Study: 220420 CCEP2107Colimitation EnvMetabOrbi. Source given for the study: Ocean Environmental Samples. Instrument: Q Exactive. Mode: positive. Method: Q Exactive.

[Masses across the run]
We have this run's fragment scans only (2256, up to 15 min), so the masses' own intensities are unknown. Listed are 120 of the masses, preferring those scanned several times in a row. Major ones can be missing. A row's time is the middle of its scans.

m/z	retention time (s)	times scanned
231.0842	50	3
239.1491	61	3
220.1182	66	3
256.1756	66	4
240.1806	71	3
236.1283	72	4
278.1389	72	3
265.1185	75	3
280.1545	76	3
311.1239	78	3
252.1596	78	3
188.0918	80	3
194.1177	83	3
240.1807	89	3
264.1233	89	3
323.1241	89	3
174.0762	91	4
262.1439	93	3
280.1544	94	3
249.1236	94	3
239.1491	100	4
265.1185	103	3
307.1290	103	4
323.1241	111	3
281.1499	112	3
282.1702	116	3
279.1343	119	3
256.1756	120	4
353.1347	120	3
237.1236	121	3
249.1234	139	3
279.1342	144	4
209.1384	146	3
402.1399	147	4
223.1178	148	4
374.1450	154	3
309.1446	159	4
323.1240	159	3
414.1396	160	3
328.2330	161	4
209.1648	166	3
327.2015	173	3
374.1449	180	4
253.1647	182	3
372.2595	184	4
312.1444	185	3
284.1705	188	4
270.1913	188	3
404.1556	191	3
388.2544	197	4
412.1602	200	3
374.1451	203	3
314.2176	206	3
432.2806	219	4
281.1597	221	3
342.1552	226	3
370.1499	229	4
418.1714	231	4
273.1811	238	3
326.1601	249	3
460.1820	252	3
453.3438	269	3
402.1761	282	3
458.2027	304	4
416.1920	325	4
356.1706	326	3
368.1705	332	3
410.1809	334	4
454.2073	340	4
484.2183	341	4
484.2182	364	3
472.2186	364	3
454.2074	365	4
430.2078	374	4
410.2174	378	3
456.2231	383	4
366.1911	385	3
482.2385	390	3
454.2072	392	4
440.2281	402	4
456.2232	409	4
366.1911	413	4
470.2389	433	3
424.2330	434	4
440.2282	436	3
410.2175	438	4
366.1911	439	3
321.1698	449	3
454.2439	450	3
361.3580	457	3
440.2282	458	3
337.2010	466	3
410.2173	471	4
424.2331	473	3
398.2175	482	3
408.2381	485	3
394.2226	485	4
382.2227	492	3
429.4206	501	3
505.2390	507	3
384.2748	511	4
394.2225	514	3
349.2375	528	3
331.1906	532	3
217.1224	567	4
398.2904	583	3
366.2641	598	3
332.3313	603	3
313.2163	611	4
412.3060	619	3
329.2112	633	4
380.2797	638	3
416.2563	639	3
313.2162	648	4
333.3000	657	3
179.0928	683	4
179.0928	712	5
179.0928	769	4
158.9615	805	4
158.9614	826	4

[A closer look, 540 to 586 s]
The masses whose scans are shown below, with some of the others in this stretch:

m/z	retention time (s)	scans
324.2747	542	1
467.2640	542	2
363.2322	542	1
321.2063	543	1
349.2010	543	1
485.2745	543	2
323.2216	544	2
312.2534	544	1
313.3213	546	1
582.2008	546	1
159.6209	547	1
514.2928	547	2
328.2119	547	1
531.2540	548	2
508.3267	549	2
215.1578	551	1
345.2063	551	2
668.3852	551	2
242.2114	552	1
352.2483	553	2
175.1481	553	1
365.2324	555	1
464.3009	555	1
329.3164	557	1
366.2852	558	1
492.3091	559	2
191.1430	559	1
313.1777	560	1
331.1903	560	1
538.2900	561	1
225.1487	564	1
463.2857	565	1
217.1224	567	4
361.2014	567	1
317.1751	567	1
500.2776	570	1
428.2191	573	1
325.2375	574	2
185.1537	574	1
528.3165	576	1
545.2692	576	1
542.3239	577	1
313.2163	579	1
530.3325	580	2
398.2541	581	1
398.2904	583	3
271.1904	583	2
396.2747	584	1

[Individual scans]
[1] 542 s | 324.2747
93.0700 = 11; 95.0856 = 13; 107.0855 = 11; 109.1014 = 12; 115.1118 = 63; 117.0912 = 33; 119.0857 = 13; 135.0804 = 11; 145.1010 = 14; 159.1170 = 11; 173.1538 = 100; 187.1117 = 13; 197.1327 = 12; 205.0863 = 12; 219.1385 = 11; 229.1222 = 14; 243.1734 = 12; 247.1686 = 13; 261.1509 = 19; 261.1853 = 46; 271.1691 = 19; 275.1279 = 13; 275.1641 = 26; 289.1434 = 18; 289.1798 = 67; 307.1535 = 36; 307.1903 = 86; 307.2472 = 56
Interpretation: Likely formula C16H34O5 ([M+NH4]+, ion C16H38NO5+). Much of the strong signal is not assigned to this ion.

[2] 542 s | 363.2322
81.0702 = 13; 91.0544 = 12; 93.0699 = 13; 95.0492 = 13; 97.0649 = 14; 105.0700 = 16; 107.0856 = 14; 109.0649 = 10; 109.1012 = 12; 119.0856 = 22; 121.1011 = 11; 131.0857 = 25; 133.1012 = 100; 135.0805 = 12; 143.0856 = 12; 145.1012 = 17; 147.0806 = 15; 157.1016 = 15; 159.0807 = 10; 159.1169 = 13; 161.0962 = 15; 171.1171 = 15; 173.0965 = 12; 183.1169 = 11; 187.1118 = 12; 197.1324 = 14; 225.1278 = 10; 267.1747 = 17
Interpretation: Tentative composition C25H31O2+. Estimated probability 0.61.
Annotated peaks:
- 267.1747 = C19H23O+ loss of C6H8O
- 225.1278 = C16H17O+
- 197.1324 = C15H17+
- 187.1118 = C13H15O+
- 183.1169 = C14H15+
- 173.0965 = C12H13O+
- 171.1171 = C13H15+
- 161.0962 = C11H13O+
- 159.1169 = C12H15+
- 159.0807 = C11H11O+
- 157.1016 = C12H13+
- 147.0806 = C10H11O+
- 145.1012 = C11H13+
- 143.0856 = C11H11+
- 135.0805 = C9H11O+
- 133.1012 = C10H13+
- 131.0857 = C10H11+
- 121.1011 = C9H13+
- 119.0856 = C9H11+
- 109.1012 = C8H13+
- 109.0649 = C7H9O+
- 107.0856 = C8H11+
- 105.0700 = C8H9+
- 97.0649 = C6H9O+
- 95.0492 = C6H7O+
- 93.0699 = C7H9+
- 91.0544 = C7H7+
- 81.0702 = C6H9+

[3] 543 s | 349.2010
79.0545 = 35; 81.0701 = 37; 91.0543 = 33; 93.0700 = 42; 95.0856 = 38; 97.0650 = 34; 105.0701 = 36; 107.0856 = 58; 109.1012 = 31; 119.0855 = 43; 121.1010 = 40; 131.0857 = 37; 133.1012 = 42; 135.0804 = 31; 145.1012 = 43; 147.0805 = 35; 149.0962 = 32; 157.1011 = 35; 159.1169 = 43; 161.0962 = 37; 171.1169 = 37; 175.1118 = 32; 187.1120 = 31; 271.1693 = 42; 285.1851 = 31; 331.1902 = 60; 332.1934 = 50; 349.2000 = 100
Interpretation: Likely formula C20H28O5 ([M+H]+, ion C20H29O5+). Estimated probability 0.86.
Annotated peaks:
- 349.2000 = C20H29O5+ (precursor)
- 331.1902 = C20H27O4+ loss of H2O
- 285.1851 = C19H25O2+ loss of CH2O2 + H2O
- 271.1693 = C18H23O2+ loss of C2H6O3
- 187.1120 = C13H15O+
- 175.1118 = C12H15O+
- 171.1169 = C13H15+
- 161.0962 = C11H13O+
- 159.1169 = C12H15+
- 157.1011 = C12H13+
- 149.0962 = C10H13O+
- 147.0805 = C10H11O+
- 145.1012 = C11H13+
- 135.0804 = C9H11O+
- 133.1012 = C10H13+
- 131.0857 = C10H11+
- 121.1010 = C9H13+
- 119.0855 = C9H11+
- 109.1012 = C8H13+
- 107.0856 = C8H11+
- 105.0701 = C8H9+
- 97.0650 = C6H9O+
- 95.0856 = C7H11+
- 93.0700 = C7H9+
- 91.0543 = C7H7+
- 81.0701 = C6H9+
- 79.0545 = C6H7+

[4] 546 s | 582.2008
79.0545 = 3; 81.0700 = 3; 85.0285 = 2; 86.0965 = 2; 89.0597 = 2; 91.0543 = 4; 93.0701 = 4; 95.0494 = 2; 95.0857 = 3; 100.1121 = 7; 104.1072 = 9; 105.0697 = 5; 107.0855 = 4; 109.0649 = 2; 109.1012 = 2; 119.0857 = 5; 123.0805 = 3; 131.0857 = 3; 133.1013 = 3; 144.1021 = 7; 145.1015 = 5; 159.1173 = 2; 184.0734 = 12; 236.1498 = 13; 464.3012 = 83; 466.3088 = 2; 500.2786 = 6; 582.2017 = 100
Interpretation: Low-mass fragments fit 145.1015 C11H13+, 144.1021 C7H14NO2+, 119.0857 C9H11+, 107.0855 C8H11+, 105.0697 C8H9+, 104.1072 C5H14NO+, 100.1121 C6H14N+, 93.0701 C7H9+, 91.0543 C7H7+. Formula: undetermined. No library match.

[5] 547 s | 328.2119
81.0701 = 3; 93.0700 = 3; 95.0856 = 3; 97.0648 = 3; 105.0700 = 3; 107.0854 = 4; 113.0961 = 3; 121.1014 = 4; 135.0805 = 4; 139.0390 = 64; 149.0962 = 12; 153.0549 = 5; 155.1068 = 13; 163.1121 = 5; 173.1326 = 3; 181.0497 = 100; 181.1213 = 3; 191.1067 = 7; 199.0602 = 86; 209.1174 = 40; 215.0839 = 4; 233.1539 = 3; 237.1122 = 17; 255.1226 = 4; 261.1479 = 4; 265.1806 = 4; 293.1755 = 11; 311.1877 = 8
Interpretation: Likely formula C17H26O5 ([M+NH4]+, ion C17H30NO5+). Estimated probability 0.85.
Annotated peaks:
- 293.1755 = C17H25O4+ loss of H2O + NH3
- 265.1806 = C16H25O3+ loss of CH5NO2
- 261.1479 = C16H21O3+
- 209.1174 = C12H17O3+
- 199.0602 = C9H11O5+
- 163.1121 = C11H15O+
- 155.1068 = C9H15O2+
- 153.0549 = C8H9O3+
- 149.0962 = C10H13O+
- 139.0390 = C7H7O3+
- 135.0805 = C9H11O+
- 121.1014 = C9H13+
- 107.0854 = C8H11+

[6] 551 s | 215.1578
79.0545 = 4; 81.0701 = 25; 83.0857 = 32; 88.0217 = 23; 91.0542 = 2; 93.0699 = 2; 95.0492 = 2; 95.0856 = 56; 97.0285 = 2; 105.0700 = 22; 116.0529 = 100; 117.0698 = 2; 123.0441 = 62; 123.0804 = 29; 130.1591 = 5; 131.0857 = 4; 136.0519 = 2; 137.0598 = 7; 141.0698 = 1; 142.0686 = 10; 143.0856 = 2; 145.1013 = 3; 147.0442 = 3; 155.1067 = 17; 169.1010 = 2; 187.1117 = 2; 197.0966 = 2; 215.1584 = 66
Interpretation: Likely formula C11H22N2S ([M+H]+, ion C11H23N2S+). Estimated probability 0.75.
Chance of each structure for C11H22N2S [M+H]+:
- 3-cyclohexyl-1,1-diethylthiourea, CCN(CC)C(=S)NC1CCCCC1: 0.10
- not listed: 0.90
Annotated peaks:
- 215.1584 = C11H23N2S+ (precursor)
- 142.0686 = C7H12NS+ loss of C4H11N
- 130.1591 = C8H20N+ loss of C3H3NS
- 116.0529 = C5H10NS+ loss of C6H13N
- 105.0700 = C8H9+
- 95.0856 = C7H11+
- 88.0217 = C3H6NS+
- 83.0857 = C6H11+
- 81.0701 = C6H9+
- 79.0545 = C6H7+

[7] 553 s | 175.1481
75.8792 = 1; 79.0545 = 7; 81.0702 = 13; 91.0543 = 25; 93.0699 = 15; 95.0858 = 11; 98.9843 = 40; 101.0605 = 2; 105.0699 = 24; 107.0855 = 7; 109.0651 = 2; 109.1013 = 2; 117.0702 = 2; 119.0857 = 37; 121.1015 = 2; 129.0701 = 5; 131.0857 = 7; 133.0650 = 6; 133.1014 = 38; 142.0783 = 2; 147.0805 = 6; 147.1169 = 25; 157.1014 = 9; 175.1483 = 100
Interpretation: Ion formula C13H19+; adduct and structure open. Possibly formed in the source. Estimated probability 0.98.
Annotated peaks:
- 175.1483 = C13H19+ (precursor)
- 147.1169 = C11H15+ loss of C2H4
- 133.1014 = C10H13+ loss of C3H6
- 131.0857 = C10H11+ loss of C3H8
- 121.1015 = C9H13+ loss of C4H6
- 119.0857 = C9H11+ loss of C4H8
- 117.0702 = C9H9+ loss of C4H10
- 109.1013 = C8H13+ loss of C5H6
- 107.0855 = C8H11+ loss of C5H8
- 105.0699 = C8H9+ loss of C5H10
- 95.0858 = C7H11+ loss of C6H8
- 93.0699 = C7H9+ loss of C6H10
- 91.0543 = C7H7+ loss of C6H12
- 81.0702 = C6H9+ loss of C7H10
- 79.0545 = C6H7+ loss of C7H12

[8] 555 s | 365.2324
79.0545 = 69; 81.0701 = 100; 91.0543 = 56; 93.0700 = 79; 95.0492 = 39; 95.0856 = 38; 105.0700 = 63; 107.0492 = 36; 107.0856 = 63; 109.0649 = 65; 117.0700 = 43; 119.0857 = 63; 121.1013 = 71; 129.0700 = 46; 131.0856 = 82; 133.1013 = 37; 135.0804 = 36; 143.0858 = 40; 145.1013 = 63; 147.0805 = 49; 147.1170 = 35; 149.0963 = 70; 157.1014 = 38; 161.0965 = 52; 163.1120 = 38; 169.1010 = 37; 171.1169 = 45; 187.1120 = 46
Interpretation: Likely formula C21H32O5 ([M+H]+, ion C21H33O5+). Estimated probability 0.83.
Annotated peaks:
- 187.1120 = C13H15O+
- 171.1169 = C13H15+
- 169.1010 = C13H13+
- 163.1120 = C11H15O+
- 161.0965 = C11H13O+
- 157.1014 = C12H13+
- 149.0963 = C10H13O+
- 147.1170 = C11H15+
- 147.0805 = C10H11O+
- 145.1013 = C11H13+
- 143.0858 = C11H11+
- 135.0804 = C9H11O+
- 133.1013 = C10H13+
- 131.0856 = C10H11+
- 129.0700 = C10H9+
- 121.1013 = C9H13+
- 119.0857 = C9H11+
- 117.0700 = C9H9+
- 109.0649 = C7H9O+
- 107.0856 = C8H11+
- 107.0492 = C7H7O+
- 105.0700 = C8H9+
- 95.0856 = C7H11+
- 95.0492 = C6H7O+
- 93.0700 = C7H9+
- 91.0543 = C7H7+
- 81.0701 = C6H9+
- 79.0545 = C6H7+

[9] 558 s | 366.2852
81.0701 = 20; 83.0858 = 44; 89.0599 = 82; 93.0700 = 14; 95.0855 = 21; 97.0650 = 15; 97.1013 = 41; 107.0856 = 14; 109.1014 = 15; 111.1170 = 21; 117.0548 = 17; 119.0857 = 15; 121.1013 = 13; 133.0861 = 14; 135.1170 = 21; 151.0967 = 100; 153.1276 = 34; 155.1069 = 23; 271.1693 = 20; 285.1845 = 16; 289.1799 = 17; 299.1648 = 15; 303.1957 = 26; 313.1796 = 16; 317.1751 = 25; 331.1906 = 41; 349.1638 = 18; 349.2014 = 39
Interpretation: Likely formula C18H36O6 ([M+NH4]+, ion C18H40NO6+). Estimated probability 0.87.
Annotated peaks:
- 155.1069 = C9H15O2+
- 153.1276 = C10H17O+
- 151.0967 = C6H15O4+
- 135.1170 = C10H15+
- 133.0861 = C6H13O3+
- 121.1013 = C9H13+
- 119.0857 = C9H11+
- 117.0548 = C5H9O3+
- 111.1170 = C8H15+
- 109.1014 = C8H13+
- 107.0856 = C8H11+
- 97.1013 = C7H13+
- 97.0650 = C6H9O+
- 95.0855 = C7H11+
- 93.0700 = C7H9+
- 89.0599 = C4H9O2+
- 83.0858 = C6H11+
- 81.0701 = C6H9+

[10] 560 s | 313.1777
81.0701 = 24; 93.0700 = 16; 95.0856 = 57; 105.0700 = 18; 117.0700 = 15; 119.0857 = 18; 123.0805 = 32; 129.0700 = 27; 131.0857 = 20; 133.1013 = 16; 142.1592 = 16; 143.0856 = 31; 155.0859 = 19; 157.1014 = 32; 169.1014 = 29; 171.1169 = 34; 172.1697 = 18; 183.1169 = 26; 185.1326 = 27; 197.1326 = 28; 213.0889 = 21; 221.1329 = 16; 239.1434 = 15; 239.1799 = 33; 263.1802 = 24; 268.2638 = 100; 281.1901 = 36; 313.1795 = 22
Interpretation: Tentative composition C20H25O3+. Estimated probability 0.74.
Annotated peaks:
- 313.1795 = C20H25O3+ (precursor)
- 239.1799 = C18H23+ loss of C2H2O3
- 239.1434 = C17H19O+ loss of C3H6O2
- 221.1329 = C17H17+ loss of C3H8O3
- 197.1326 = C15H17+
- 185.1326 = C14H17+
- 183.1169 = C14H15+
- 171.1169 = C13H15+
- 169.1014 = C13H13+
- 157.1014 = C12H13+
- 155.0859 = C12H11+
- 143.0856 = C11H11+
- 133.1013 = C10H13+
- 131.0857 = C10H11+
- 129.0700 = C10H9+
- 123.0805 = C8H11O+
- 119.0857 = C9H11+
- 117.0700 = C9H9+
- 105.0700 = C8H9+
- 95.0856 = C7H11+
- 93.0700 = C7H9+
- 81.0701 = C6H9+

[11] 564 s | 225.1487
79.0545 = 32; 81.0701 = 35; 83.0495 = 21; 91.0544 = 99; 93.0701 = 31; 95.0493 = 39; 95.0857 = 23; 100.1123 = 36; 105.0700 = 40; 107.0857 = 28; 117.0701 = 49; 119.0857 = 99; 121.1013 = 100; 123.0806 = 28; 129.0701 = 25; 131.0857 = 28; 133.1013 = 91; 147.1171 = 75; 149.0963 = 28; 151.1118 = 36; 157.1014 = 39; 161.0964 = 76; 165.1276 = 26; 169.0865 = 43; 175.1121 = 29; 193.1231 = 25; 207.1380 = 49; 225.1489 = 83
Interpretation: Likely formula C13H20O3 ([M+H]+, ion C13H21O3+). Estimated probability 0.83.
Annotated peaks:
- 225.1489 = C13H21O3+ (precursor)
- 207.1380 = C13H19O2+ loss of H2O
- 193.1231 = C12H17O2+ loss of CH4O
- 175.1121 = C12H15O+
- 169.0865 = C9H13O3+ loss of C4H8
- 165.1276 = C11H17O+ loss of C2H4O2
- 161.0964 = C11H13O+
- 157.1014 = C12H13+
- 151.1118 = C10H15O+ loss of C3H6O2
- 149.0963 = C10H13O+ loss of C3H8O2
- 147.1171 = C11H15+ loss of C2H6O3
- 133.1013 = C10H13+ loss of C3H8O3
- 131.0857 = C10H11+
- 129.0701 = C10H9+
- 123.0806 = C8H11O+
- 121.1013 = C9H13+
- 119.0857 = C9H11+
- 117.0701 = C9H9+
- 107.0857 = C8H11+
- 105.0700 = C8H9+
- 95.0857 = C7H11+
- 95.0493 = C6H7O+
- 93.0701 = C7H9+
- 91.0544 = C7H7+
- 83.0495 = C5H7O+
- 81.0701 = C6H9+
- 79.0545 = C6H7+

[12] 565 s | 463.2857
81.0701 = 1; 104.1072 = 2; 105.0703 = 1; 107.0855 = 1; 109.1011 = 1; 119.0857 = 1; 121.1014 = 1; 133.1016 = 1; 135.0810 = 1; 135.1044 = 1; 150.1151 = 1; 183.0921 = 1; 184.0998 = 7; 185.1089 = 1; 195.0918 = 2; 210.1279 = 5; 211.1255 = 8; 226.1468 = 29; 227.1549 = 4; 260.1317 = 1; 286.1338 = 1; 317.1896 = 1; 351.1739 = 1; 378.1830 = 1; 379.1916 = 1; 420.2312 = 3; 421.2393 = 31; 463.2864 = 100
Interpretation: Mass differences fit C3H6 to 421.2393. Low-mass fragments fit 104.1072 C5H14NO+. Formula: undetermined. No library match.

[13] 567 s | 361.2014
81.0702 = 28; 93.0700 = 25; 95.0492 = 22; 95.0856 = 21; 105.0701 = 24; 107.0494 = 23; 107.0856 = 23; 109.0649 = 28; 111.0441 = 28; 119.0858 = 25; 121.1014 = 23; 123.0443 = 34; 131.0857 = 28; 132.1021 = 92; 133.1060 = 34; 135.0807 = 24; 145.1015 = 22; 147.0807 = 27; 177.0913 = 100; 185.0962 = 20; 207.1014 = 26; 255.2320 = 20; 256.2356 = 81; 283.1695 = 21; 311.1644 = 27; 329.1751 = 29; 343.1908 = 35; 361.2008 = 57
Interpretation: Likely formula C21H28O5 ([M+H]+, ion C21H29O5+). Estimated probability 0.77.
Annotated peaks:
- 361.2008 = C21H29O5+ (precursor)
- 343.1908 = C21H27O4+ loss of H2O
- 329.1751 = C20H25O4+ loss of CH4O
- 311.1644 = C20H23O3+
- 283.1695 = C19H23O2+ loss of C2H6O3
- 207.1014 = C12H15O3+
- 185.0962 = C13H13O+
- 177.0913 = C11H13O2+
- 147.0807 = C10H11O+
- 145.1015 = C11H13+
- 135.0807 = C9H11O+
- 131.0857 = C10H11+
- 123.0443 = C7H7O2+
- 121.1014 = C9H13+
- 119.0858 = C9H11+
- 111.0441 = C6H7O2+
- 109.0649 = C7H9O+
- 107.0856 = C8H11+
- 107.0494 = C7H7O+
- 105.0701 = C8H9+
- 95.0856 = C7H11+
- 95.0492 = C6H7O+
- 93.0700 = C7H9+
- 81.0702 = C6H9+

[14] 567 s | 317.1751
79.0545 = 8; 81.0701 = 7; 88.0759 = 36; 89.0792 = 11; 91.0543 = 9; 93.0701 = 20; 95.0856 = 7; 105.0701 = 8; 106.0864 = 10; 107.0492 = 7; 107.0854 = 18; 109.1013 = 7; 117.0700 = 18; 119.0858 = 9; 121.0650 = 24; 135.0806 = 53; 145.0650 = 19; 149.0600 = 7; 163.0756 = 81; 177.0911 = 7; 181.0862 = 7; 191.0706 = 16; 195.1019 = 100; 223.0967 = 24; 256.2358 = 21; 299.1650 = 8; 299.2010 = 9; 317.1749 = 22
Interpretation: Likely formula C19H24O4 ([M+H]+, ion C19H25O4+). Estimated probability 0.72.
Annotated peaks:
- 317.1749 = C19H25O4+ (precursor)
- 299.1650 = C19H23O3+ loss of H2O
- 223.0967 = C12H15O4+ loss of C7H10
- 195.1019 = C11H15O3+
- 191.0706 = C11H11O3+
- 181.0862 = C10H13O3+
- 177.0911 = C11H13O2+
- 163.0756 = C10H11O2+
- 149.0600 = C9H9O2+
- 145.0650 = C10H9O+
- 135.0806 = C9H11O+
- 121.0650 = C8H9O+
- 119.0858 = C9H11+
- 117.0700 = C9H9+
- 109.1013 = C8H13+
- 107.0854 = C8H11+
- 107.0492 = C7H7O+
- 105.0701 = C8H9+
- 95.0856 = C7H11+
- 93.0701 = C7H9+
- 91.0543 = C7H7+
- 81.0701 = C6H9+
- 79.0545 = C6H7+

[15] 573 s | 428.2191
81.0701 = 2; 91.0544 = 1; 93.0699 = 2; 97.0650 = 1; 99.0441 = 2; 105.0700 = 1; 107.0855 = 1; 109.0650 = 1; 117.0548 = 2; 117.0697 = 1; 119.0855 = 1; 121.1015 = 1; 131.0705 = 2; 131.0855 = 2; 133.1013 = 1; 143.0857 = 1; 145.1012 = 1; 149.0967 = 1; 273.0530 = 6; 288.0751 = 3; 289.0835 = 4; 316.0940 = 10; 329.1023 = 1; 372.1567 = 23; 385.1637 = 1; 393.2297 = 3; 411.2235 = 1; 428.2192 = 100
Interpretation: Likely metal adduct ion. Estimated probability 0.66.

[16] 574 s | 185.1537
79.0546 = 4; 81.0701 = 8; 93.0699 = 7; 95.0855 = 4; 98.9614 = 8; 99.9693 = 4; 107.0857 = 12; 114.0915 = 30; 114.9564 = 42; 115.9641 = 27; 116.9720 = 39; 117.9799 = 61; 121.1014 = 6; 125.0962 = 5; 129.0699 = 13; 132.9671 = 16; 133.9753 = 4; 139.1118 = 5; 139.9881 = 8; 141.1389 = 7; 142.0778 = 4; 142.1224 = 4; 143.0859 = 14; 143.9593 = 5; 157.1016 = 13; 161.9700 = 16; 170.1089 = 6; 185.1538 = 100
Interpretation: Likely inorganic or metal-containing ion. Estimated probability 0.80.

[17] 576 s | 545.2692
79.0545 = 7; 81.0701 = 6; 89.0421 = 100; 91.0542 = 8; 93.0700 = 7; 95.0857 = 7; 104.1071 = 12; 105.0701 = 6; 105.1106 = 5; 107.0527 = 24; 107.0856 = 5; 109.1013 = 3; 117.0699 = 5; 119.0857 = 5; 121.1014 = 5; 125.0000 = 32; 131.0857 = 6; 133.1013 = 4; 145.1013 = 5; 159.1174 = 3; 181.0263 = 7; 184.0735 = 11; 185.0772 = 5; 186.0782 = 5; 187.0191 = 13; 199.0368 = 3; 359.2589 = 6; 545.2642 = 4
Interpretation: Low-mass fragments fit 131.0857 C10H11+, 119.0857 C9H11+, 117.0699 C9H9+, 107.0856 C8H11+, 105.0701 C8H9+, 104.1071 C5H14NO+, 95.0857 C7H11+, 93.0700 C7H9+, 91.0542 C7H7+, 81.0701 C6H9+, 79.0545 C6H7+. Formula: undetermined. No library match.

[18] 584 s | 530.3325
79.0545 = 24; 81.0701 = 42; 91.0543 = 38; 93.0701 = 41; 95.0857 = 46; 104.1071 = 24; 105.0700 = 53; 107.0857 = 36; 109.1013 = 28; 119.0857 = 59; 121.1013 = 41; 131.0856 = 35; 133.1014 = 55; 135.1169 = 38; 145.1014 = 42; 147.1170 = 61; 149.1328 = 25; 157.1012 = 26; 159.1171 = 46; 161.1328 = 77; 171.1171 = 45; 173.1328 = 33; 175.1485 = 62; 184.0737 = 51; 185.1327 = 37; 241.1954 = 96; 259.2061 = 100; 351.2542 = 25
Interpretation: Ranked ion formulas (unconfirmed): C27H48NO9+, score 0.85. Assuming C27H48NO9+: assigned product ions: 351.2542 C21H35O4+, 259.2061 C18H27O+, 241.1954 C18H25+, 185.1327 C14H17+, 175.1485 C13H19+, 173.1328 C13H17+, 171.1171 C13H15+, 161.1328 C12H17+, 159.1171 C12H15+, 157.1012 C12H13+, 149.1328 C11H17+, 147.1170 C11H15+, 145.1014 C11H13+, 135.1169 C10H15+, 133.1014 C10H13+, 131.0856 C10H11+, 121.1013 C9H13+, 119.0857 C9H11+, 109.1013 C8H13+, 107.0857 C8H11+, 105.0700 C8H9+, 95.0857 C7H11+, 93.0701 C7H9+, 91.0543 C7H7+, 81.0701 C6H9+, 79.0545 C6H7+. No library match.

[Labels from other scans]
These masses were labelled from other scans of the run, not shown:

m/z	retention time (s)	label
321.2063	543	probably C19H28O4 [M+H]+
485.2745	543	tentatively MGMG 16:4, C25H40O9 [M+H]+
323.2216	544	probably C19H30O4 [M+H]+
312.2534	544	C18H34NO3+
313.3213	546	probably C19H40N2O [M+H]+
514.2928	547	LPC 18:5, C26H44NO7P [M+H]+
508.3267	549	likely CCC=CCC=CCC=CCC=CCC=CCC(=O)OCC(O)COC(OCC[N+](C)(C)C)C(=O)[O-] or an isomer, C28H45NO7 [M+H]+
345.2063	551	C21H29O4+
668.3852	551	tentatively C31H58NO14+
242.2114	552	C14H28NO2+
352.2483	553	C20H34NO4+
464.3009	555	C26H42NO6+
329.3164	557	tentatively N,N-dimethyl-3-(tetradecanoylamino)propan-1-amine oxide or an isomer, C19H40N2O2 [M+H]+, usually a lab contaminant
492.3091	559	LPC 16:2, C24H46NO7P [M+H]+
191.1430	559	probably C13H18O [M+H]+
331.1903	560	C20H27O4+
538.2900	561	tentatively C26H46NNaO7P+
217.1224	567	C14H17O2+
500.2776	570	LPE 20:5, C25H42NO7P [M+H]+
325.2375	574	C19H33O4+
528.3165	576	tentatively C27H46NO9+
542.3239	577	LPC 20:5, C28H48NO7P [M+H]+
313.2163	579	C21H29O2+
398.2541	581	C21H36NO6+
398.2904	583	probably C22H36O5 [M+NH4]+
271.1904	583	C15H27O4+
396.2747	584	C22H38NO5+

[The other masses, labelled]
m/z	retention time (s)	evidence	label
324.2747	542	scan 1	probably C16H34O5 [M+NH4]+ (the spectrum may be mixed)
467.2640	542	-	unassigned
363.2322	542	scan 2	tentatively C25H31O2+
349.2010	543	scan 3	probably C20H28O5 [M+H]+
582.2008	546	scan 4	unassigned
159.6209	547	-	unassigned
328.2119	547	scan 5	probably C17H26O5 [M+NH4]+
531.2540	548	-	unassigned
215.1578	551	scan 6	probably C11H22N2S [M+H]+
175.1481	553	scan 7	C13H19+
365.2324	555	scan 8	probably C21H32O5 [M+H]+
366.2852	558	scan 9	probably C18H36O6 [M+NH4]+
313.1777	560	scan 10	tentatively C20H25O3+
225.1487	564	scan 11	probably C13H20O3 [M+H]+
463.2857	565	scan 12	unassigned
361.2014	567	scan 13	probably C21H28O5 [M+H]+
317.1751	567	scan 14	probably C19H24O4 [M+H]+
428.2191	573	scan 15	probably a metal adduct ion
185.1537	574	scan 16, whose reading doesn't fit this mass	unassigned
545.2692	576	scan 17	unassigned
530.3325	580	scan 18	unassigned